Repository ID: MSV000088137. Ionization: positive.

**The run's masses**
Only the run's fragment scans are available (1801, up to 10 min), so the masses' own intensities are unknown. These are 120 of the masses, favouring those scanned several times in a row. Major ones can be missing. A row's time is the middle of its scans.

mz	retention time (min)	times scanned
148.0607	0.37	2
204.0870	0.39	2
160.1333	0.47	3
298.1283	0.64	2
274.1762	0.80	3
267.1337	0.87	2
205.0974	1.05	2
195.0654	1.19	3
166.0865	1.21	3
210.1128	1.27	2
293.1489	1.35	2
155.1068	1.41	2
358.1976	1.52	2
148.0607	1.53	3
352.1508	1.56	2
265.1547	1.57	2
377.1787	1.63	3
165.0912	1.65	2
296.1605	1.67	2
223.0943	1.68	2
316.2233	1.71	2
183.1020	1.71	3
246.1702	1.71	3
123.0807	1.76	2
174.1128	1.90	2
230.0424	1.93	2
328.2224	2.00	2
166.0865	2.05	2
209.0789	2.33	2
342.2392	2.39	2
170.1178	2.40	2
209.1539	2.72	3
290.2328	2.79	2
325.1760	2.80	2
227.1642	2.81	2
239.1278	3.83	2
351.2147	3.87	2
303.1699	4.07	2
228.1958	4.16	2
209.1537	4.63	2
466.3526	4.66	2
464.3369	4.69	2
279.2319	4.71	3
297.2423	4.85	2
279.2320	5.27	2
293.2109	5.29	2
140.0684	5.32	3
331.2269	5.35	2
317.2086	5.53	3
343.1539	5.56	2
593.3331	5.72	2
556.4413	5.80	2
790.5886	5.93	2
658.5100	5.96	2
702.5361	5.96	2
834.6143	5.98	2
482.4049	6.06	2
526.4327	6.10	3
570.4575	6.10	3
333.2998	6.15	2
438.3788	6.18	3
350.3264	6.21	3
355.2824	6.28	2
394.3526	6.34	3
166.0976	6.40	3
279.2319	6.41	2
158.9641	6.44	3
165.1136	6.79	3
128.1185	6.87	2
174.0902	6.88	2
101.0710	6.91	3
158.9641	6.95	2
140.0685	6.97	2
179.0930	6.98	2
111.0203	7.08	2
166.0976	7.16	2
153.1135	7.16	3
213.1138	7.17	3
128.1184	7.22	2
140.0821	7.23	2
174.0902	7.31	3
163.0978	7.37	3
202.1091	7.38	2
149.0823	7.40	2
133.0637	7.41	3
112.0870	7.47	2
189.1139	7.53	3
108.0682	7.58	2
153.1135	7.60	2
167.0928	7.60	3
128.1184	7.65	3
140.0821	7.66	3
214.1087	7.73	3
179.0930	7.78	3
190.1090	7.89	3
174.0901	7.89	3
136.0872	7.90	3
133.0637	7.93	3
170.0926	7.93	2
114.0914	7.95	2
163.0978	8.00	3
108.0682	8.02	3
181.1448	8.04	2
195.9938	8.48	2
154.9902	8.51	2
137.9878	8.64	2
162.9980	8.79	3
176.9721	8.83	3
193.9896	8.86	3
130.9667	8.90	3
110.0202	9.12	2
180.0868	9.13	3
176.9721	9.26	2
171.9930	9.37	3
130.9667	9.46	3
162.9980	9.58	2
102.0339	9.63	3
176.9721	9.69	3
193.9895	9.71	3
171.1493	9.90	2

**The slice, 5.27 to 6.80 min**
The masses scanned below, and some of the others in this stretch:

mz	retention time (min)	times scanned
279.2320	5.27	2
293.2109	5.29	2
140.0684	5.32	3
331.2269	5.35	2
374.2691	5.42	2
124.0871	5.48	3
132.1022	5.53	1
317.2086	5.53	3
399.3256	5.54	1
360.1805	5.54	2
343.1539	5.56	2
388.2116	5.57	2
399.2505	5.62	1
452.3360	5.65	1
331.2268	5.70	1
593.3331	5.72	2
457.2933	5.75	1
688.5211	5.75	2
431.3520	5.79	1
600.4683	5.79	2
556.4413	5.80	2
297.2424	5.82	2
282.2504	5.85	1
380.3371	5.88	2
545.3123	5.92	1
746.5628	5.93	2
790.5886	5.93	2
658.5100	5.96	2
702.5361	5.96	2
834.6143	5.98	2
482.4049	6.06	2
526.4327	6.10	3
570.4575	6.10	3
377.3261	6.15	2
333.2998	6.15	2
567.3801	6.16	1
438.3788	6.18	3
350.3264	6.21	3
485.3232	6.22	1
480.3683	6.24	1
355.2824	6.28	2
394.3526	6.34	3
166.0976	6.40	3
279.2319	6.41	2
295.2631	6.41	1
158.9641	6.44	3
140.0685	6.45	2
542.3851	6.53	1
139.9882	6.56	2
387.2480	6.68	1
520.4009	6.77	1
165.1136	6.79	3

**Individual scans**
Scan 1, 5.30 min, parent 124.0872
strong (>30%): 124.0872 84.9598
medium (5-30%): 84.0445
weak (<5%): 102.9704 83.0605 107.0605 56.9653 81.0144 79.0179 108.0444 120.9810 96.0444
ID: Tentative composition C6H10N3+. The call may need more than this one scan.

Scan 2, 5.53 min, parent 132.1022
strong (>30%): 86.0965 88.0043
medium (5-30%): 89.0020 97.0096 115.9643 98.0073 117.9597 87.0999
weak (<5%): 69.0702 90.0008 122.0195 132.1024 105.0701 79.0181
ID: Likely formula C6H13NO2 ([M+H]+, ion C6H14NO2+).
Structure candidates for C6H13NO2 [M+H]+, most likely first: Leucine, CC(C)CC(N)C(=O)O 0.13; Isoleucine, CCC(C)C(N)C(=O)O 0.06; Norleucine, CCCCC(N)C(=O)O 0.04; none of these 0.77
Annotated peaks: m/z 69.0702 C5H9+ (CH5NO2 lost); m/z 86.0965 C5H12N+ (CH2O2 lost); m/z 132.1024 C6H14NO2+ precursor

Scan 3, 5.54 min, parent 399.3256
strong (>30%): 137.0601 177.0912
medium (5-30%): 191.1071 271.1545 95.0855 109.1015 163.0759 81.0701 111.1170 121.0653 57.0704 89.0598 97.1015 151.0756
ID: Tentatively CC(C)=CCCC(C)=CCCC(C)CCCC1(C)CCc2cc(O)cc(C)c2O1 or a related isomer (C27H42O2, [M+H]+).
Structure candidates for C27H42O2 [M+H]+, most likely first: CC(C)=CCCC(C)=CCCC(C)CCCC1(C)CCc2cc(O)cc(C)c2O1 0.42; none of these 0.58
Annotated peaks: m/z 57.0704 C4H9+; m/z 81.0701 C6H9+; m/z 95.0855 C7H11+; m/z 97.1015 C7H13+; m/z 109.1015 C8H13+; m/z 111.1170 C8H15+; m/z 121.0653 C8H9O+; m/z 137.0601 C8H9O2+; m/z 151.0756 C9H11O2+; m/z 163.0759 C10H11O2+; m/z 177.0912 C11H13O2+; m/z 191.1071 C12H15O2+

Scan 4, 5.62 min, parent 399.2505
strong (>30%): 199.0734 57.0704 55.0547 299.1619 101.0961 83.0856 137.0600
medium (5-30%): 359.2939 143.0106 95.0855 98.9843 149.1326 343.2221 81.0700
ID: [M+H]+ of C18H39O7P; best candidate, uncertain: Tri(butoxyethyl)phosphate, CCCCOCCOP(=O)(OCCOCCCC)OCCOCCCC.
Structure candidates for C18H39O7P [M+H]+, most likely first: Tri(butoxyethyl)phosphate, CCCCOCCOP(=O)(OCCOCCCC)OCCOCCCC 0.65; tris[2-(2-methylpropoxy)ethyl] phosphate, CC(C)COCCOP(=O)(OCCOCC(C)C)OCCOCC(C)C 0.03; tris(2-butan-2-yloxyethyl) phosphate, CCC(C)OCCOP(=O)(OCCOC(C)CC)OCCOC(C)CC 0.03; none of these 0.29
Annotated peaks: m/z 55.0547 C4H7+; m/z 57.0704 C4H9+; m/z 81.0700 C6H9+; m/z 83.0856 C6H11+; m/z 95.0855 C7H11+; m/z 98.9843 H4O4P+; m/z 101.0961 C6H13O+; m/z 137.0600 C8H9O2+; m/z 143.0106 C2H8O5P+; m/z 149.1326 C11H17+; m/z 199.0734 C6H16O5P+; m/z 299.1619 C12H28O6P+ (C6H12O lost)

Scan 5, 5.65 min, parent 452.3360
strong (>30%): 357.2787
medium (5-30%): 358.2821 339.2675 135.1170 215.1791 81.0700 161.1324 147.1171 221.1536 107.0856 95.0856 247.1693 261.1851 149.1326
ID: Likely formula C26H42O5 ([M+NH4]+, ion C26H46NO5+). Class: Steroids and steroid derivatives.
Structure candidates for C26H42O5 [M+NH4]+, most likely first: CC(=O)OC1CCC2(C)C(CCC3C2CC(O)C2(C)C(C(C)CCC(=O)O)CCC32)C1 0.25; CC(=O)OC1CCC2(C)C(C1)CC(O)C1C2CCC2(C)C(C(C)CCC(=O)O)CCC12 0.13; CC(=O)OC1CC2CC(O)CCC2(C)C2CCC3(C)C(C(C)CCC(=O)O)CCC3C12 0.13; CC(=O)OC1CC2C(CCC3CC(O)CCC32C)C2CCC(C(C)CCC(=O)O)C12C 0.07; none of these 0.42
Annotated peaks: m/z 81.0700 C6H9+; m/z 95.0856 C7H11+; m/z 107.0856 C8H11+; m/z 135.1170 C10H15+; m/z 147.1171 C11H15+; m/z 149.1326 C11H17+; m/z 161.1324 C12H17+; m/z 215.1791 C16H23+; m/z 221.1536 C14H21O2+; m/z 247.1693 C16H23O2+; m/z 261.1851 C17H25O2+ (C9H21NO3 lost); m/z 339.2675 C24H35O+; m/z 357.2787 C24H37O2+

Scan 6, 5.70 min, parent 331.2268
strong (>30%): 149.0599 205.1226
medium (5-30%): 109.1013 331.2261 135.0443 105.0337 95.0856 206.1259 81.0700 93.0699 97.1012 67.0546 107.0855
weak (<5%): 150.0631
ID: Ion formula C21H31O3+; adduct and structure open.
Annotated peaks: m/z 67.0546 C5H7+; m/z 81.0700 C6H9+; m/z 93.0699 C7H9+; m/z 95.0856 C7H11+; m/z 97.1012 C7H13+; m/z 105.0337 C7H5O+; m/z 107.0855 C8H11+; m/z 109.1013 C8H13+; m/z 135.0443 C8H7O2+ (C13H24O lost); m/z 149.0599 C9H9O2+ (C12H22O lost); m/z 205.1226 C13H17O2+ (C8H14O lost); m/z 331.2261 C21H31O3+ precursor

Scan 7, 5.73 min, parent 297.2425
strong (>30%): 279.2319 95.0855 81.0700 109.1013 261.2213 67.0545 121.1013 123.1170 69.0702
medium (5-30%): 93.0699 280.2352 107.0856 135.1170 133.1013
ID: Ion formula C18H33O3+; adduct and structure open.
Annotated peaks: m/z 67.0545 C5H7+; m/z 69.0702 C5H9+; m/z 81.0700 C6H9+; m/z 93.0699 C7H9+; m/z 95.0855 C7H11+; m/z 107.0856 C8H11+ (C10H22O3 lost); m/z 109.1013 C8H13+ (C10H20O3 lost); m/z 121.1013 C9H13+ (C9H20O3 lost); m/z 123.1170 C9H15+ (C9H18O3 lost); m/z 133.1013 C10H13+; m/z 135.1170 C10H15+ (C8H18O3 lost); m/z 261.2213 C18H29O+ (2 H2O lost); m/z 279.2319 C18H31O2+ (H2O lost)

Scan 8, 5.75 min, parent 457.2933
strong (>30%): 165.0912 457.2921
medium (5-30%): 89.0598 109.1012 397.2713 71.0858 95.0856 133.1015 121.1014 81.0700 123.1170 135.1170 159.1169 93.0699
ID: Likely formula C26H42O5 ([M+Na]+, ion C26H42NaO5+).
Annotated peaks: m/z 71.0858 C5H11+; m/z 81.0700 C6H9+; m/z 93.0699 C7H9+; m/z 95.0856 C7H11+; m/z 109.1012 C8H13+; m/z 121.1014 C9H13+; m/z 123.1170 C9H15+; m/z 133.1015 C10H13+; m/z 135.1170 C10H15+; m/z 159.1169 C12H15+; m/z 165.0912 C10H13O2+; m/z 397.2713 C24H38NaO3+ (C2H4O2 lost); m/z 457.2921 C26H42NaO5+ precursor

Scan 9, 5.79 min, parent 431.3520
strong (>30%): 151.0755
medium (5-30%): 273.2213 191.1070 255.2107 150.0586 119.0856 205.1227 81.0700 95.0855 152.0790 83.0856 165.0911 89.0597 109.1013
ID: Likely formula C28H46O3 ([M+H]+, ion C28H47O3+).
Structure candidates for C28H46O3 [M+H]+, most likely first: Cc1c(O)cc2c(c1C)OC(C)(CCCC(C)CCCC(C)CCC1OC1(C)C)CC2 (in silico) 0.06; Cc1c(O)cc2c(c1C)OC(C)(CCCC(C)CCCC(C)CCCC(C)C=O)CC2 (in silico) 0.06; Cc1cc(O)c(C)c2c1OC(C)(CCCC(C)CCCC(C)CCC1OC1(C)C)CC2 (in silico) 0.03; none of these 0.85
Annotated peaks: m/z 81.0700 C6H9+; m/z 83.0856 C6H11+; m/z 95.0855 C7H11+; m/z 109.1013 C8H13+; m/z 119.0856 C9H11+; m/z 151.0755 C9H11O2+; m/z 165.0911 C10H13O2+; m/z 191.1070 C12H15O2+; m/z 205.1227 C13H17O2+; m/z 255.2107 C19H27+ (C9H20O3 lost); m/z 273.2213 C19H29O+ (C9H18O2 lost)

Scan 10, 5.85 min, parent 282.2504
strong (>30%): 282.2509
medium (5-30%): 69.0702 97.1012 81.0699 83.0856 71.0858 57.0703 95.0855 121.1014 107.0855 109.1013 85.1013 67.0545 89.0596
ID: Low-mass fragments fit 85.1013 C6H13+, 81.0699 C6H9+, 71.0858 C5H11+, 69.0702 C5H9+, 67.0545 C5H7+, 57.0703 C4H9+.

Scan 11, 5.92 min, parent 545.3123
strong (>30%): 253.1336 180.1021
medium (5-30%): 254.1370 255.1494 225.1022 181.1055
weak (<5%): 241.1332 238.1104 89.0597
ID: Candidate ion formulas, none certain: C32H41N4O4+ 0.14.

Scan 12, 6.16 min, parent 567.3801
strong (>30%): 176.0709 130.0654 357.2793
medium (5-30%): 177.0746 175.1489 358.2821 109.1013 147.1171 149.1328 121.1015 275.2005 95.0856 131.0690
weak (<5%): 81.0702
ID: Tentative composition C34H51N2O5+.
Annotated peaks: m/z 81.0702 C6H9+; m/z 95.0856 C7H11+; m/z 109.1013 C8H13+; m/z 121.1015 C9H13+; m/z 130.0654 C9H8N+; m/z 147.1171 C11H15+; m/z 149.1328 C11H17+; m/z 175.1489 C13H19+; m/z 176.0709 C10H10NO2+; m/z 275.2005 C18H27O2+; m/z 357.2793 C24H37O2+

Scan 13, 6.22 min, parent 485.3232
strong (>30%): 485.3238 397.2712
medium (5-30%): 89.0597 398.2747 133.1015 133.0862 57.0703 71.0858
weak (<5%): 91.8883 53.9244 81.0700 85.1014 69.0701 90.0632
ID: Likely formula C28H46O5 ([M+Na]+, ion C28H46NaO5+).
Annotated peaks: m/z 57.0703 C4H9+; m/z 69.0701 C5H9+; m/z 71.0858 C5H11+; m/z 81.0700 C6H9+; m/z 85.1014 C6H13+; m/z 133.1015 C10H13+; m/z 397.2712 C24H38NaO3+ (C4H8O2 lost); m/z 485.3238 C28H46NaO5+ precursor

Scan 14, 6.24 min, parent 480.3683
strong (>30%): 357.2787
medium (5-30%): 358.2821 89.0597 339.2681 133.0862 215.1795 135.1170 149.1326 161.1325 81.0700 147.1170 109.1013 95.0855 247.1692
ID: Elutes with scan 13, and the two masses fit one molecule, C28H46O5, as [M+Na]+ there and [M+NH4]+ here. So this ion is probably C28H50NO5+.

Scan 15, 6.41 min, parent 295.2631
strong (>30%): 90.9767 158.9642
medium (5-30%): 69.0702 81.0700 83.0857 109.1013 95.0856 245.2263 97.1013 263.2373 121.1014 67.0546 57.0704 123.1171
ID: Ion formula C19H35O2+; adduct and structure open.
Annotated peaks: m/z 57.0704 C4H9+; m/z 67.0546 C5H7+; m/z 69.0702 C5H9+; m/z 81.0700 C6H9+; m/z 83.0857 C6H11+; m/z 95.0856 C7H11+; m/z 97.1013 C7H13+ (C12H22O2 lost); m/z 109.1013 C8H13+ (C11H22O2 lost); m/z 121.1014 C9H13+ (C10H22O2 lost); m/z 123.1171 C9H15+ (C10H20O2 lost); m/z 245.2263 C18H29+; m/z 263.2373 C18H31O+ (CH4O lost)

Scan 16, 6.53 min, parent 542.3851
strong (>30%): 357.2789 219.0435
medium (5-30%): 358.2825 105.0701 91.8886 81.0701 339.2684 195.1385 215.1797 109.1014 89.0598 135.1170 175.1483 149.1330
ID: Candidate ion formulas, none certain: C33H52NO5+ 0.52. If C33H52NO5+: fragments: 357.2789 C24H37O2+, 339.2684 C24H35O+, 215.1797 C16H23+, 195.1385 C12H19O2+, 175.1483 C13H19+, 149.1330 C11H17+, 135.1170 C10H15+, 109.1014 C8H13+, 105.0701 C8H9+, 81.0701 C6H9+.

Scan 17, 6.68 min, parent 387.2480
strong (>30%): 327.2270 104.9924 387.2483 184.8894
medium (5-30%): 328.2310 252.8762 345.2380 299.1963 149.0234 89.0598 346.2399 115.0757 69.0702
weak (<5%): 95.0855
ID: Precursor loses C2H4O2 to 327.2270. Low-mass fragments fit 115.0757 C6H11O2+, 89.0598 C4H9O2+, 69.0702 C5H9+.

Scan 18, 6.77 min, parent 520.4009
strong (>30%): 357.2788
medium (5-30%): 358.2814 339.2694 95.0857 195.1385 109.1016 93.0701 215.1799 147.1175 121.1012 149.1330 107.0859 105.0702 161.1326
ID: Tentative composition C31H54NO5+.
Structure candidates for C31H50O5 [M+NH4]+, most likely first: CC(CCC(=O)O)C1CCC2C3CCC4CC(OC(=O)C5CCCCC5)CCC4(C)C3CC(O)C12C (in silico) 0.07; CC(CCC(=O)O)C1CCC2C3C(O)CC4CC(OC(=O)C5CCCCC5)CCC4(C)C3CCC12C (in silico) 0.05; none of these 0.88
Annotated peaks: m/z 93.0701 C7H9+; m/z 95.0857 C7H11+; m/z 105.0702 C8H9+; m/z 107.0859 C8H11+; m/z 109.1016 C8H13+; m/z 121.1012 C9H13+; m/z 147.1175 C11H15+; m/z 149.1330 C11H17+; m/z 161.1326 C12H17+; m/z 195.1385 C12H19O2+; m/z 215.1799 C16H23+; m/z 357.2788 C24H37O2+ (C7H17NO3 lost)

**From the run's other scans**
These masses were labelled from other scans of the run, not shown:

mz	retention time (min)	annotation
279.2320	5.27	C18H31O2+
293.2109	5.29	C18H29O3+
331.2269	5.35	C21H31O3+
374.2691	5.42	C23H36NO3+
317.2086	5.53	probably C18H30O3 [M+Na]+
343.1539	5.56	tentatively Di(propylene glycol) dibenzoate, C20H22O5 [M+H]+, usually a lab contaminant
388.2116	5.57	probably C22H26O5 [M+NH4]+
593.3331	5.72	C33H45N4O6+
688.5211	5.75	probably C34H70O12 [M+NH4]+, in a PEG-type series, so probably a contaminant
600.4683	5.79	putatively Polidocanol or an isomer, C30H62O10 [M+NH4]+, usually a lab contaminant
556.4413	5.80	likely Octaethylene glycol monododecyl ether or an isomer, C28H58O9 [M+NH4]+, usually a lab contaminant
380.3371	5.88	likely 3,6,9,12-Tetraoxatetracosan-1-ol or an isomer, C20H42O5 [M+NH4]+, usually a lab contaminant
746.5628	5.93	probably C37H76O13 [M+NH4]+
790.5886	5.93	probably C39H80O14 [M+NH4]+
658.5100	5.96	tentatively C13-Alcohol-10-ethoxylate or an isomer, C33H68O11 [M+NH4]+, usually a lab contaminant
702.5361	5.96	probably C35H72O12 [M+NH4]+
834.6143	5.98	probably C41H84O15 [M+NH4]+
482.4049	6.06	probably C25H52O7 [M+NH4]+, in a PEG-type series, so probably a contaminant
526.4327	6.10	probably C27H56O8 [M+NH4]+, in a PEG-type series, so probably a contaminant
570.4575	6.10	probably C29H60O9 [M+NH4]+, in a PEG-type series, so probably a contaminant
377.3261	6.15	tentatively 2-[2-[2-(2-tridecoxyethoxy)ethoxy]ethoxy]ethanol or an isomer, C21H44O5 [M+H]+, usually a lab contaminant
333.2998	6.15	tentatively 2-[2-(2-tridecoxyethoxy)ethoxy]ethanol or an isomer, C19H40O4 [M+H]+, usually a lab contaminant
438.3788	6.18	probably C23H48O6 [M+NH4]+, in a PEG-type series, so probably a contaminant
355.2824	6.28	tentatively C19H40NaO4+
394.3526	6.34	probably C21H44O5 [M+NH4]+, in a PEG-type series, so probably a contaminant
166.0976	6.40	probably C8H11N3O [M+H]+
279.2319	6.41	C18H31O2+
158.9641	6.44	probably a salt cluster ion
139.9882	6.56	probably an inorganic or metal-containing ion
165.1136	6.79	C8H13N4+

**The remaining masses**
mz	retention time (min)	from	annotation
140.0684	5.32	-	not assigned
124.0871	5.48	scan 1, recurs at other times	tentatively C6H10N3+ (perhaps background, or a peak's tail)
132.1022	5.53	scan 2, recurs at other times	probably C6H13NO2 [M+H]+ (perhaps background, or a peak's tail)
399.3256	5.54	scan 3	tentatively CC(C)=CCCC(C)=CCCC(C)CCCC1(C)CCc2cc(O)cc(C)c2O1 or an isomer, C27H42O2 [M+H]+
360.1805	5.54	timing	probably [M+NH4]+ of the molecule that gives 343.1539 (tentatively Di(propylene glycol) dibenzoate), usually a lab contaminant
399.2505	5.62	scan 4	tentatively Tri(butoxyethyl)phosphate, C18H39O7P [M+H]+, usually a lab contaminant
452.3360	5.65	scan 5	probably C26H42O5 [M+NH4]+
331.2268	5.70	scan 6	C21H31O3+
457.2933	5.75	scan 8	probably C26H42O5 [M+Na]+
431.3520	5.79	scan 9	probably C28H46O3 [M+H]+
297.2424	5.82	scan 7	C18H33O3+
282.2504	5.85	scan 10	not assigned
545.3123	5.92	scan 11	not assigned
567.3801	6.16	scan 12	tentatively C34H51N2O5+
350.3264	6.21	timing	probably [M+NH4]+ of the molecule that gives 333.2998 (tentatively 2-[2-(2-tridecoxyethoxy)ethoxy]ethanol or an isomer), usually a lab contaminant
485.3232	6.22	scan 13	probably C28H46O5 [M+Na]+
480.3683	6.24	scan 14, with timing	probably [M+NH4]+ of the molecule that gives 485.3232 (C28H46O5)
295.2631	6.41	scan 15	C19H35O2+
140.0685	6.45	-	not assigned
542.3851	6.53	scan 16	not assigned
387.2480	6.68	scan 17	not assigned
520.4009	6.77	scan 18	tentatively C31H54NO5+

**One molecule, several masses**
- At 5.56 min, 2 masses probably come from one molecule, tentatively Di(propylene glycol) dibenzoate (C20H22O5), usually a lab contaminant: 343.1539 [M+H]+ and 360.1805 [M+NH4]+.
- At 6.15 min, 2 masses probably come from one molecule, tentatively 2-[2-(2-tridecoxyethoxy)ethoxy]ethanol or an isomer (C19H40O4), usually a lab contaminant: 333.2998 [M+H]+ and 350.3264 [M+NH4]+.
- At 6.22 min, 2 masses probably come from one molecule, C28H46O5: 485.3232 [M+Na]+ and 480.3683 [M+NH4]+.